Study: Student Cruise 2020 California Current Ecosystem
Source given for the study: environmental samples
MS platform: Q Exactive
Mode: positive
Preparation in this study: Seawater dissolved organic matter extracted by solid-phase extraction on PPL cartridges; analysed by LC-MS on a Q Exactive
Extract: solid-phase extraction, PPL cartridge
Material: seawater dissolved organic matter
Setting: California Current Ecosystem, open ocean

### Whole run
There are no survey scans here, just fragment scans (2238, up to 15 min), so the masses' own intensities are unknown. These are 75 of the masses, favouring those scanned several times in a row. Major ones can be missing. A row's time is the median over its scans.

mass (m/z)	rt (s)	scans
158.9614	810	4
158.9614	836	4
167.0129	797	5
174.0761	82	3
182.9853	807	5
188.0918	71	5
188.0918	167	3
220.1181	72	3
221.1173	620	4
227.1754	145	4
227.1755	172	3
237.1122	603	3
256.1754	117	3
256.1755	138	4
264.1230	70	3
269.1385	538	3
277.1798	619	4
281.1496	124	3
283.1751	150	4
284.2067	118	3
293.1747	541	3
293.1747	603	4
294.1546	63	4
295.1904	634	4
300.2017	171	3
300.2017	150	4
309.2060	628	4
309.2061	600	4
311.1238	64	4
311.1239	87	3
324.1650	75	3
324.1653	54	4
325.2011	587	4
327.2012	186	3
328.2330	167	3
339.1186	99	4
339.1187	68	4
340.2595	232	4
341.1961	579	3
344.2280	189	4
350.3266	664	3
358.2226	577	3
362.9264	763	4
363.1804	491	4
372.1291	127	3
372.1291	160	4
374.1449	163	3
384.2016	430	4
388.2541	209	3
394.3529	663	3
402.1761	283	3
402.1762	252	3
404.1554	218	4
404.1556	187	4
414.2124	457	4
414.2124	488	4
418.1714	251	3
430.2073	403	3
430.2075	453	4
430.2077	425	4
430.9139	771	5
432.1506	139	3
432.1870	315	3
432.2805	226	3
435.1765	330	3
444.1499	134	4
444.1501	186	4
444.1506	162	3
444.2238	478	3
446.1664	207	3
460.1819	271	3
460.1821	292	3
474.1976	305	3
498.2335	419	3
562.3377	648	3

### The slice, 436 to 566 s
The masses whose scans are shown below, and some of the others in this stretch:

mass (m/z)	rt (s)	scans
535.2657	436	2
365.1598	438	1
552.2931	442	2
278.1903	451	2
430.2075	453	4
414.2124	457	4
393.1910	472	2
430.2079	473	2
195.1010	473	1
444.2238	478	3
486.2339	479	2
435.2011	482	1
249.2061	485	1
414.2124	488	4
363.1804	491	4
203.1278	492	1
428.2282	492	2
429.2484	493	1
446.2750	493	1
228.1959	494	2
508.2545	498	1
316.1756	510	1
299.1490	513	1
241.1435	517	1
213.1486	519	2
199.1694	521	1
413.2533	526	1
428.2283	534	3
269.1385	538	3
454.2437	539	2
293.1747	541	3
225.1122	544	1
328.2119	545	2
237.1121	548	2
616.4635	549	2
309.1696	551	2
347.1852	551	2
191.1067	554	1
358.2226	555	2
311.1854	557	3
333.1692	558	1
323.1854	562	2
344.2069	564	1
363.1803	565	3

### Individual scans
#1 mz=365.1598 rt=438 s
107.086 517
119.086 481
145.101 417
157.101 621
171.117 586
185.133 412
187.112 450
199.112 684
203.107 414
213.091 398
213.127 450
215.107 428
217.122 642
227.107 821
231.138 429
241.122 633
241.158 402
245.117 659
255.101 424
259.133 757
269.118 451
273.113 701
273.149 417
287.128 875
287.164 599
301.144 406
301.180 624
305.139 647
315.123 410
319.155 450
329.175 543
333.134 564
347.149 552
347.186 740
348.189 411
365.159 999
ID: Composition C19H25O7+; not identified further.
Peak formulas, by exact mass:
- m/z 365.159 C19H25O7+ (precursor)
- m/z 347.149 C19H23O6+ loss of H2O
- m/z 333.134 C18H21O6+ loss of CH4O
- m/z 319.155 C18H23O5+ loss of CH2O2
- m/z 315.123 C18H19O5+
- m/z 305.139 C17H21O5+ loss of C2H4O2
- m/z 301.144 C18H21O4+ loss of CH2O2 + H2O
- m/z 287.164 C18H23O3+ loss of CH2O4
- m/z 287.128 C17H19O4+ loss of C2H6O3
- m/z 273.149 C17H21O3+ loss of C2H4O4
- m/z 273.113 C16H17O4+ loss of C3H8O3
- m/z 269.118 C17H17O3+
- m/z 259.133 C16H19O3+
- m/z 241.122 C16H17O2+
- m/z 231.138 C15H19O2+
- m/z 227.107 C15H15O2+
- m/z 217.122 C14H17O2+
- m/z 215.107 C14H15O2+
- m/z 213.127 C15H17O+
- m/z 213.091 C14H13O2+
- m/z 203.107 C13H15O2+
- m/z 199.112 C14H15O+
- m/z 187.112 C13H15O+
- m/z 185.133 C14H17+
- m/z 171.117 C13H15+
- m/z 157.101 C12H13+
- m/z 145.101 C11H13+
- m/z 119.086 C9H11+
- m/z 107.086 C8H11+

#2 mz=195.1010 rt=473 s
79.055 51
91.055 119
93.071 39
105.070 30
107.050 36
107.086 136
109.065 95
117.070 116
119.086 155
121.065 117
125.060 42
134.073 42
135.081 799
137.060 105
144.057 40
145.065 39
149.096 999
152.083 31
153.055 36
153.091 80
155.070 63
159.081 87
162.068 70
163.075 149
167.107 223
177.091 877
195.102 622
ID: Likely formula C11H14O3 ([M+H]+, ion C11H15O3+).
Peak formulas, by exact mass:
- m/z 195.102 C11H15O3+ (precursor)
- m/z 177.091 C11H13O2+ loss of H2O
- m/z 167.107 C10H15O2+ loss of CO
- m/z 163.075 C10H11O2+ loss of CH4O
- m/z 159.081 C11H11O+ loss of 2 H2O
- m/z 155.070 C8H11O3+ loss of C3H4
- m/z 153.091 C9H13O2+ loss of C2H2O
- m/z 149.096 C10H13O+ loss of CH2O2
- m/z 137.060 C8H9O2+ loss of C3H6O
- m/z 135.081 C9H11O+ loss of C2H4O2
- m/z 125.060 C7H9O2+ loss of C4H6O
- m/z 121.065 C8H9O+ loss of C3H6O2
- m/z 119.086 C9H11+ loss of C2H4O3
- m/z 117.070 C9H9+ loss of C2H6O3
- m/z 109.065 C7H9O+ loss of C4H6O2
- m/z 107.086 C8H11+ loss of C3H4O3
- m/z 91.055 C7H7+
- m/z 79.055 C6H7+

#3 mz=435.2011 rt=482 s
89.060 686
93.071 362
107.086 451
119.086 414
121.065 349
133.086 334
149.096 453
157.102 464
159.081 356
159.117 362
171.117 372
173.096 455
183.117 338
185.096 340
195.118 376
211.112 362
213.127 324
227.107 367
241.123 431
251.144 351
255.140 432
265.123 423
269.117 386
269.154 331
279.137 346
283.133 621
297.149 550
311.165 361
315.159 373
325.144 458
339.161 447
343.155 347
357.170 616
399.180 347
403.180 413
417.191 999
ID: Likely formula C23H30O8 ([M+H]+, ion C23H31O8+).
Possible structures for C23H30O8 [M+H]+ (probability):
- COC(=O)C1CC(OC(C)=O)C(=O)C2C1(C)CCC1C(O)OC(c3ccoc3)CC12C, p=0.26
- COCC1(O)CC(C(=O)OC)C2(C)CCC3C(=O)OC(c4ccoc4)CC3(C)C2C1=O, p=0.03
- COC1=CC(C)C2CC3OC(=O)CC4C(C)(OC(C)=O)C(=O)C(O)C(C2(C)C1=O)C34C, p=0.03
- other, p=0.68
Peak formulas, by exact mass:
- m/z 417.191 C23H29O7+ loss of H2O
- m/z 343.155 C20H23O5+ loss of C3H8O3
- m/z 339.161 C21H23O4+
- m/z 325.144 C20H21O4+
- m/z 311.165 C20H23O3+
- m/z 297.149 C19H21O3+
- m/z 269.154 C18H21O2+
- m/z 255.140 C17H19O2+
- m/z 251.144 C18H19O+
- m/z 241.123 C16H17O2+
- m/z 227.107 C15H15O2+
- m/z 213.127 C15H17O+
- m/z 211.112 C15H15O+
- m/z 195.118 C15H15+
- m/z 185.096 C13H13O+
- m/z 183.117 C14H15+
- m/z 173.096 C12H13O+
- m/z 171.117 C13H15+
- m/z 159.117 C12H15+
- m/z 159.081 C11H11O+
- m/z 157.102 C12H13+
- m/z 149.096 C10H13O+
- m/z 133.086 C6H13O3+
- m/z 121.065 C8H9O+
- m/z 119.086 C9H11+
- m/z 107.086 C8H11+
- m/z 93.071 C7H9+
- m/z 89.060 C4H9O2+

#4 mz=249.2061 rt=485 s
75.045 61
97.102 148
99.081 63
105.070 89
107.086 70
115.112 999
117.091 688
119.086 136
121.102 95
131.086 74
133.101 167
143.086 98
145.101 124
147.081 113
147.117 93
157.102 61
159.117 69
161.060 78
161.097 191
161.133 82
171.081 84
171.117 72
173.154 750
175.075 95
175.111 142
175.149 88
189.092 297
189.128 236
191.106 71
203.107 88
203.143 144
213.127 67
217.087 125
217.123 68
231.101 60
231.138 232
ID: Likely formula C13H28O4 ([M+H]+, ion C13H29O4+). Likely class: Organooxygen compounds.
Peak formulas, by exact mass:
- m/z 173.154 C10H21O2+ loss of C3H8O2
- m/z 161.133 C12H17+
- m/z 147.117 C11H15+
- m/z 133.101 C10H13+
- m/z 121.102 C9H13+
- m/z 119.086 C9H11+
- m/z 117.091 C6H13O2+
- m/z 115.112 C7H15O+
- m/z 107.086 C8H11+
- m/z 105.070 C8H9+
- m/z 99.081 C6H11O+
- m/z 97.102 C7H13+
- m/z 75.045 C3H7O2+

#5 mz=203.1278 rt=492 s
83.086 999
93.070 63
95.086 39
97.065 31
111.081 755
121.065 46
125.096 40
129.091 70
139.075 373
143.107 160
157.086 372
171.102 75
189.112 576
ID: Likely formula C10H18O4 ([M+H]+, ion C10H19O4+). Likely class: Fatty Acyls.
Possible structures for C10H18O4 [M+H]+ (probability):
- 8-ethoxy-8-oxooctanoic acid, CCOC(=O)CCCCCCC(=O)O, p=0.18
- Dimethyl suberate, COC(=O)CCCCCCC(=O)OC, p=0.13
- Sebacic acid, O=C(O)CCCCCCCCC(=O)O, p=0.09
- COC(=O)CCCCCCCC(=O)O, p=0.08
- other, p=0.52
Peak formulas, by exact mass:
- m/z 189.112 C9H17O4+ loss of CH2
- m/z 171.102 C9H15O3+ loss of CH4O
- m/z 157.086 C8H13O3+ loss of C2H6O
- m/z 143.107 C8H15O2+ loss of C2H4O2
- m/z 139.075 C8H11O2+
- m/z 129.091 C7H13O2+ loss of C3H6O2
- m/z 121.065 C8H9O+
- m/z 111.081 C7H11O+ loss of C3H8O3
- m/z 93.070 C7H9+
- m/z 83.086 C6H11+

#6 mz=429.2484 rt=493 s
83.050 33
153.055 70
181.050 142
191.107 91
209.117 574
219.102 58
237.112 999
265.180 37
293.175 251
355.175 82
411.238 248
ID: Likely formula C22H36O8 ([M+H]+, ion C22H37O8+).
Peak formulas, by exact mass:
- m/z 237.112 C13H17O4+
- m/z 219.102 C13H15O3+
- m/z 209.117 C12H17O3+
- m/z 191.107 C12H15O2+
- m/z 181.050 C9H9O4+
- m/z 153.055 C8H9O3+

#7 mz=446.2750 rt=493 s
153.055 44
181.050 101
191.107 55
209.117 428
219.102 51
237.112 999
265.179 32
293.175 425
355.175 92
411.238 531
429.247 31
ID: Appears at about the same time as scan 6, and the two masses fit one molecule, C22H36O8, as [M+H]+ there and [M+NH4]+ here. So this ion is probably C22H40NO8+.
Peak formulas, by exact mass:
- m/z 411.238 C22H35O7+ loss of H2O + NH3
- m/z 237.112 C13H17O4+
- m/z 219.102 C13H15O3+
- m/z 209.117 C12H17O3+
- m/z 191.107 C12H15O2+
- m/z 181.050 C9H9O4+
- m/z 153.055 C8H9O3+

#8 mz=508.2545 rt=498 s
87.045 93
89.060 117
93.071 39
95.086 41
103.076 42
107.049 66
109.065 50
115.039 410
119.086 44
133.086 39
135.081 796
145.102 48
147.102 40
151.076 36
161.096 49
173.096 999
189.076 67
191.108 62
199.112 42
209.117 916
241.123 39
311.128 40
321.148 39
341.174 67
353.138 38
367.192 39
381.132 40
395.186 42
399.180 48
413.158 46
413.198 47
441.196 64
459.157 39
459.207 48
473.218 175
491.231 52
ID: Likely formula C26H34O9 ([M+NH4]+, ion C26H38NO9+). Likely class: Benzene and substituted derivatives.
Peak formulas, by exact mass:
- m/z 491.231 C26H35O9+ loss of NH3
- m/z 473.218 C26H33O8+ loss of H2O + NH3
- m/z 413.198 C24H29O6+
- m/z 395.186 C24H27O5+
- m/z 209.117 C12H17O3+
- m/z 199.112 C14H15O+
- m/z 191.108 C12H15O2+
- m/z 189.076 C8H13O5+
- m/z 173.096 C12H13O+
- m/z 161.096 C11H13O+
- m/z 145.102 C11H13+
- m/z 135.081 C9H11O+
- m/z 119.086 C9H11+
- m/z 115.039 C5H7O3+
- m/z 109.065 C7H9O+
- m/z 107.049 C7H7O+
- m/z 103.076 C5H11O2+
- m/z 95.086 C7H11+
- m/z 89.060 C4H9O2+
- m/z 87.045 C4H7O2+

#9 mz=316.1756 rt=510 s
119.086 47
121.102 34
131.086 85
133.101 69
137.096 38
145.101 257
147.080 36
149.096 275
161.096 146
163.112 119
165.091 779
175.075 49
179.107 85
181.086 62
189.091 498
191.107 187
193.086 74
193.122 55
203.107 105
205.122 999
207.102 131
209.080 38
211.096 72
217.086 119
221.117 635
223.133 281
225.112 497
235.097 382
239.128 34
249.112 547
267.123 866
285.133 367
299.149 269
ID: Likely formula C15H22O6 ([M+NH4]+, ion C15H26NO6+).
Peak formulas, by exact mass:
- m/z 285.133 C14H21O6+ loss of CH5N
- m/z 267.123 C14H19O5+
- m/z 249.112 C14H17O4+
- m/z 235.097 C13H15O4+
- m/z 225.112 C12H17O4+ loss of C3H9NO2
- m/z 223.133 C13H19O3+ loss of C2H7NO3
- m/z 221.117 C13H17O3+
- m/z 217.086 C13H13O3+
- m/z 211.096 C11H15O4+
- m/z 207.102 C12H15O3+
- m/z 205.122 C13H17O2+
- m/z 203.107 C13H15O2+
- m/z 193.122 C12H17O2+
- m/z 191.107 C12H15O2+
- m/z 189.091 C12H13O2+
- m/z 181.086 C10H13O3+
- m/z 179.107 C11H15O2+
- m/z 165.091 C10H13O2+
- m/z 163.112 C11H15O+
- m/z 161.096 C11H13O+
- m/z 149.096 C10H13O+
- m/z 145.101 C11H13+
- m/z 133.101 C10H13+
- m/z 131.086 C10H11+
- m/z 119.086 C9H11+

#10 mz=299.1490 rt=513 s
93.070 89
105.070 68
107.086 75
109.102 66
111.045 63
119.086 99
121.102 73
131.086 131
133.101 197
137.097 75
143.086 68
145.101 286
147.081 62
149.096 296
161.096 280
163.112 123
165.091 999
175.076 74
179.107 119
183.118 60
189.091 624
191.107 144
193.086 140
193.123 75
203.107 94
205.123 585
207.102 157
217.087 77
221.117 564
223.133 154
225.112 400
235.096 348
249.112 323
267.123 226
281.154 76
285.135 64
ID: Elutes with scan 9, and the two masses fit one molecule, C15H22O6, as [M+NH4]+ there and [M+H]+ here. So this ion is probably C15H23O6+.
Peak formulas, by exact mass:
- m/z 285.135 C14H21O6+ loss of CH2
- m/z 267.123 C14H19O5+ loss of CH4O
- m/z 235.096 C13H15O4+
- m/z 221.117 C13H17O3+ loss of C2H6O3
- m/z 217.087 C13H13O3+
- m/z 207.102 C12H15O3+ loss of C3H8O3
- m/z 205.123 C13H17O2+ loss of C2H6O4
- m/z 203.107 C13H15O2+
- m/z 193.123 C12H17O2+
- m/z 193.086 C11H13O3+
- m/z 191.107 C12H15O2+
- m/z 189.091 C12H13O2+
- m/z 183.118 C14H15+
- m/z 179.107 C11H15O2+
- m/z 165.091 C10H13O2+
- m/z 163.112 C11H15O+
- m/z 161.096 C11H13O+
- m/z 149.096 C10H13O+
- m/z 147.081 C10H11O+
- m/z 145.101 C11H13+
- m/z 143.086 C11H11+
- m/z 137.097 C9H13O+
- m/z 133.101 C10H13+
- m/z 131.086 C10H11+
- m/z 121.102 C9H13+
- m/z 119.086 C9H11+
- m/z 111.045 C6H7O2+
- m/z 109.102 C8H13+
- m/z 107.086 C8H11+
- m/z 105.070 C8H9+
- m/z 93.070 C7H9+

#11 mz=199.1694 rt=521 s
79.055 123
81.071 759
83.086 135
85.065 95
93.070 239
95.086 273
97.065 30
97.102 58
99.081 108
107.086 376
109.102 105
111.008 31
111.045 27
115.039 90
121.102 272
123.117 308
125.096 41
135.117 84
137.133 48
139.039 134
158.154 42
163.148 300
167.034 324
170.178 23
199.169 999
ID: Likely formula C12H22O2 ([M+H]+, ion C12H23O2+).
Peak formulas, by exact mass:
- m/z 199.169 C12H23O2+ (precursor)
- m/z 163.148 C12H19+ loss of 2 H2O
- m/z 137.133 C10H17+ loss of C2H6O2
- m/z 135.117 C10H15+
- m/z 125.096 C8H13O+ loss of C4H10O
- m/z 123.117 C9H15+ loss of C3H8O2
- m/z 121.102 C9H13+
- m/z 109.102 C8H13+ loss of C4H10O2
- m/z 107.086 C8H11+
- m/z 99.081 C6H11O+
- m/z 97.102 C7H13+
- m/z 95.086 C7H11+
- m/z 93.070 C7H9+
- m/z 85.065 C5H9O+
- m/z 83.086 C6H11+
- m/z 81.071 C6H9+
- m/z 79.055 C6H7+

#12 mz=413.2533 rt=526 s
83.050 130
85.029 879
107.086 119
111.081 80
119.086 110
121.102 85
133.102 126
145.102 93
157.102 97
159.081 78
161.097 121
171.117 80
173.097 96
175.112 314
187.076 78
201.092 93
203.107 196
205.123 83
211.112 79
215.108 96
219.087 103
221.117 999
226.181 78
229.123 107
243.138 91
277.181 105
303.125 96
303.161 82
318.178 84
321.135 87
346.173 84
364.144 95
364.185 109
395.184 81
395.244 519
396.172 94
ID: Likely formula C22H36O7 ([M+H]+, ion C22H37O7+).
Peak formulas, by exact mass:
- m/z 395.244 C22H35O6+ loss of H2O
- m/z 277.181 C17H25O3+
- m/z 221.117 C13H17O3+
- m/z 219.087 C9H15O6+
- m/z 215.108 C14H15O2+
- m/z 211.112 C15H15O+
- m/z 205.123 C13H17O2+
- m/z 203.107 C13H15O2+
- m/z 201.092 C13H13O2+
- m/z 187.076 C12H11O2+
- m/z 175.112 C12H15O+
- m/z 173.097 C12H13O+
- m/z 171.117 C13H15+
- m/z 161.097 C11H13O+
- m/z 159.081 C11H11O+
- m/z 157.102 C12H13+
- m/z 145.102 C11H13+
- m/z 133.102 C10H13+
- m/z 121.102 C9H13+
- m/z 119.086 C9H11+
- m/z 111.081 C7H11O+
- m/z 107.086 C8H11+
- m/z 85.029 C4H5O2+
- m/z 83.050 C5H7O+

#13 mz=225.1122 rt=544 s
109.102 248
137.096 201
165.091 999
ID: Likely formula C12H16O4 ([M+H]+, ion C12H17O4+).
Possible structures for C12H16O4 [M+H]+ (probability):
- COC(=O)C12CCC(C)(C(=O)C1=O)C2(C)C, p=0.25
- CC(=O)OC1CC2C(=O)C(=O)C1(C)C2(C)C, p=0.25
- methyl 5-methyl-2,6-dioxobicyclo[3.3.1]nonane-1-carboxylate, COC(=O)C12CCC(=O)C(C)(CCC1=O)C2, p=0.12
- C=C(C)C1(C(=O)OC)CCC(=O)C(C)C1=O, p=0.09
- other, p=0.29
Peak formulas, by exact mass:
- m/z 165.091 C10H13O2+ loss of C2H4O2
- m/z 137.096 C9H13O+ loss of C3H4O3
- m/z 109.102 C8H13+

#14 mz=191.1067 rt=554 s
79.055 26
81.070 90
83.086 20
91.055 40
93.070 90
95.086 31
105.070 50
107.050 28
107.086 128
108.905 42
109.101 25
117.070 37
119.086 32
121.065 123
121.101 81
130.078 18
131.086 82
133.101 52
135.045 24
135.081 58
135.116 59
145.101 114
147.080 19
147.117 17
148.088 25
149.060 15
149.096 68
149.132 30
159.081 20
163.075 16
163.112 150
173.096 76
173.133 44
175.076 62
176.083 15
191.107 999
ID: Composition C12H15O2+; not identified further.
Peak formulas, by exact mass:
- m/z 191.107 C12H15O2+ (precursor)
- m/z 175.076 C11H11O2+ loss of CH4
- m/z 173.096 C12H13O+ loss of H2O
- m/z 163.112 C11H15O+ loss of CO
- m/z 163.075 C10H11O2+ loss of C2H4
- m/z 159.081 C11H11O+ loss of CH4O
- m/z 149.096 C10H13O+ loss of C2H2O
- m/z 149.060 C9H9O2+ loss of C3H6
- m/z 148.088 C10H12O+•
- m/z 147.117 C11H15+ loss of CO2
- m/z 147.080 C10H11O+ loss of C2H4O
- m/z 145.101 C11H13+ loss of CH2O2
- m/z 135.116 C10H15+ loss of C2O2
- m/z 135.081 C9H11O+ loss of C3H4O
- m/z 135.045 C8H7O2+ loss of C4H8
- m/z 133.101 C10H13+ loss of C2H2O2
- m/z 131.086 C10H11+ loss of C2H4O2
- m/z 130.078 C10H10+•
- m/z 121.101 C9H13+ loss of C3H2O2
- m/z 121.065 C8H9O+ loss of C4H6O
- m/z 119.086 C9H11+ loss of C3H4O2
- m/z 117.070 C9H9+ loss of C3H6O2
- m/z 109.101 C8H13+ loss of C4H2O2
- m/z 107.086 C8H11+ loss of C4H4O2
- m/z 107.050 C7H7O+ loss of C5H8O
- m/z 105.070 C8H9+ loss of C4H6O2
- m/z 95.086 C7H11+ loss of C5H4O2
- m/z 93.070 C7H9+ loss of C5H6O2
- m/z 91.055 C7H7+
- m/z 83.086 C6H11+
- m/z 81.070 C6H9+
- m/z 79.055 C6H7+

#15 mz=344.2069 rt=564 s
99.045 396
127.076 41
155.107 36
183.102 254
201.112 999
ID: Composition C17H30NO6+; not identified further.
Peak formulas, by exact mass:
- m/z 201.112 C10H17O4+
- m/z 183.102 C10H15O3+
- m/z 127.076 C7H11O2+
- m/z 99.045 C5H7O2+

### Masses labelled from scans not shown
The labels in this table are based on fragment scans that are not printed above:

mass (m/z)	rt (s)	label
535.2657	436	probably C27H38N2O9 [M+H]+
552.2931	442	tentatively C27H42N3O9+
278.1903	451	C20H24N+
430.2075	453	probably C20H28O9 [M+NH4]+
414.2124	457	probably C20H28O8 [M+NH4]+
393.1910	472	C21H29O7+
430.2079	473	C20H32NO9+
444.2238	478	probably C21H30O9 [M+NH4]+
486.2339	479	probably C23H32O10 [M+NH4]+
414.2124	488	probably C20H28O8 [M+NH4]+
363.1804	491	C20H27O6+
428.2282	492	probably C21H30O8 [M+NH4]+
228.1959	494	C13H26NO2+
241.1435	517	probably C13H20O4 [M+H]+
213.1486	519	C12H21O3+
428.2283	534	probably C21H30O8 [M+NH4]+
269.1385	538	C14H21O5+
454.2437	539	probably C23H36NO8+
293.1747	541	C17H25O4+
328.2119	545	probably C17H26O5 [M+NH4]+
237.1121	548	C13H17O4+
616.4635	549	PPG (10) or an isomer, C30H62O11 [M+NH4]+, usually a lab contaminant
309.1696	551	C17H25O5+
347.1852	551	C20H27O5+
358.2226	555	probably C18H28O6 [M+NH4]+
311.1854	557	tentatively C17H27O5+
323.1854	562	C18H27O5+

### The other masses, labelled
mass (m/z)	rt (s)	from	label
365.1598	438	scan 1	C19H25O7+
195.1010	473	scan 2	probably C11H14O3 [M+H]+
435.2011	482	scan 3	probably C23H30O8 [M+H]+
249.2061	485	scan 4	probably C13H28O4 [M+H]+
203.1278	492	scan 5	probably C10H18O4 [M+H]+
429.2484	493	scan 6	probably C22H36O8 [M+H]+
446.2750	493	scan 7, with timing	probably [M+NH4]+ of the molecule that gives 429.2484 (C22H36O8)
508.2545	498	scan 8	probably C26H34O9 [M+NH4]+
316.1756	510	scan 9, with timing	probably [M+NH4]+ of the molecule that gives 299.1490 (C15H22O6)
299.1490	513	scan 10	probably C15H22O6 [M+H]+
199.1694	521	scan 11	probably C12H22O2 [M+H]+
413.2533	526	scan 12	probably C22H36O7 [M+H]+
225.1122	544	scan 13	probably C12H16O4 [M+H]+
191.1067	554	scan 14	C12H15O2+
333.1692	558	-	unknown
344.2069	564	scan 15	C17H30NO6+
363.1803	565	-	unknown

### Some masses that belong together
- At 493 s, 2 masses probably come from one molecule, C22H36O8: 429.2484 [M+H]+ and 446.2750 [M+NH4]+.
- At 513 s, 2 masses probably come from one molecule, C15H22O6: 299.1490 [M+H]+ and 316.1756 [M+NH4]+.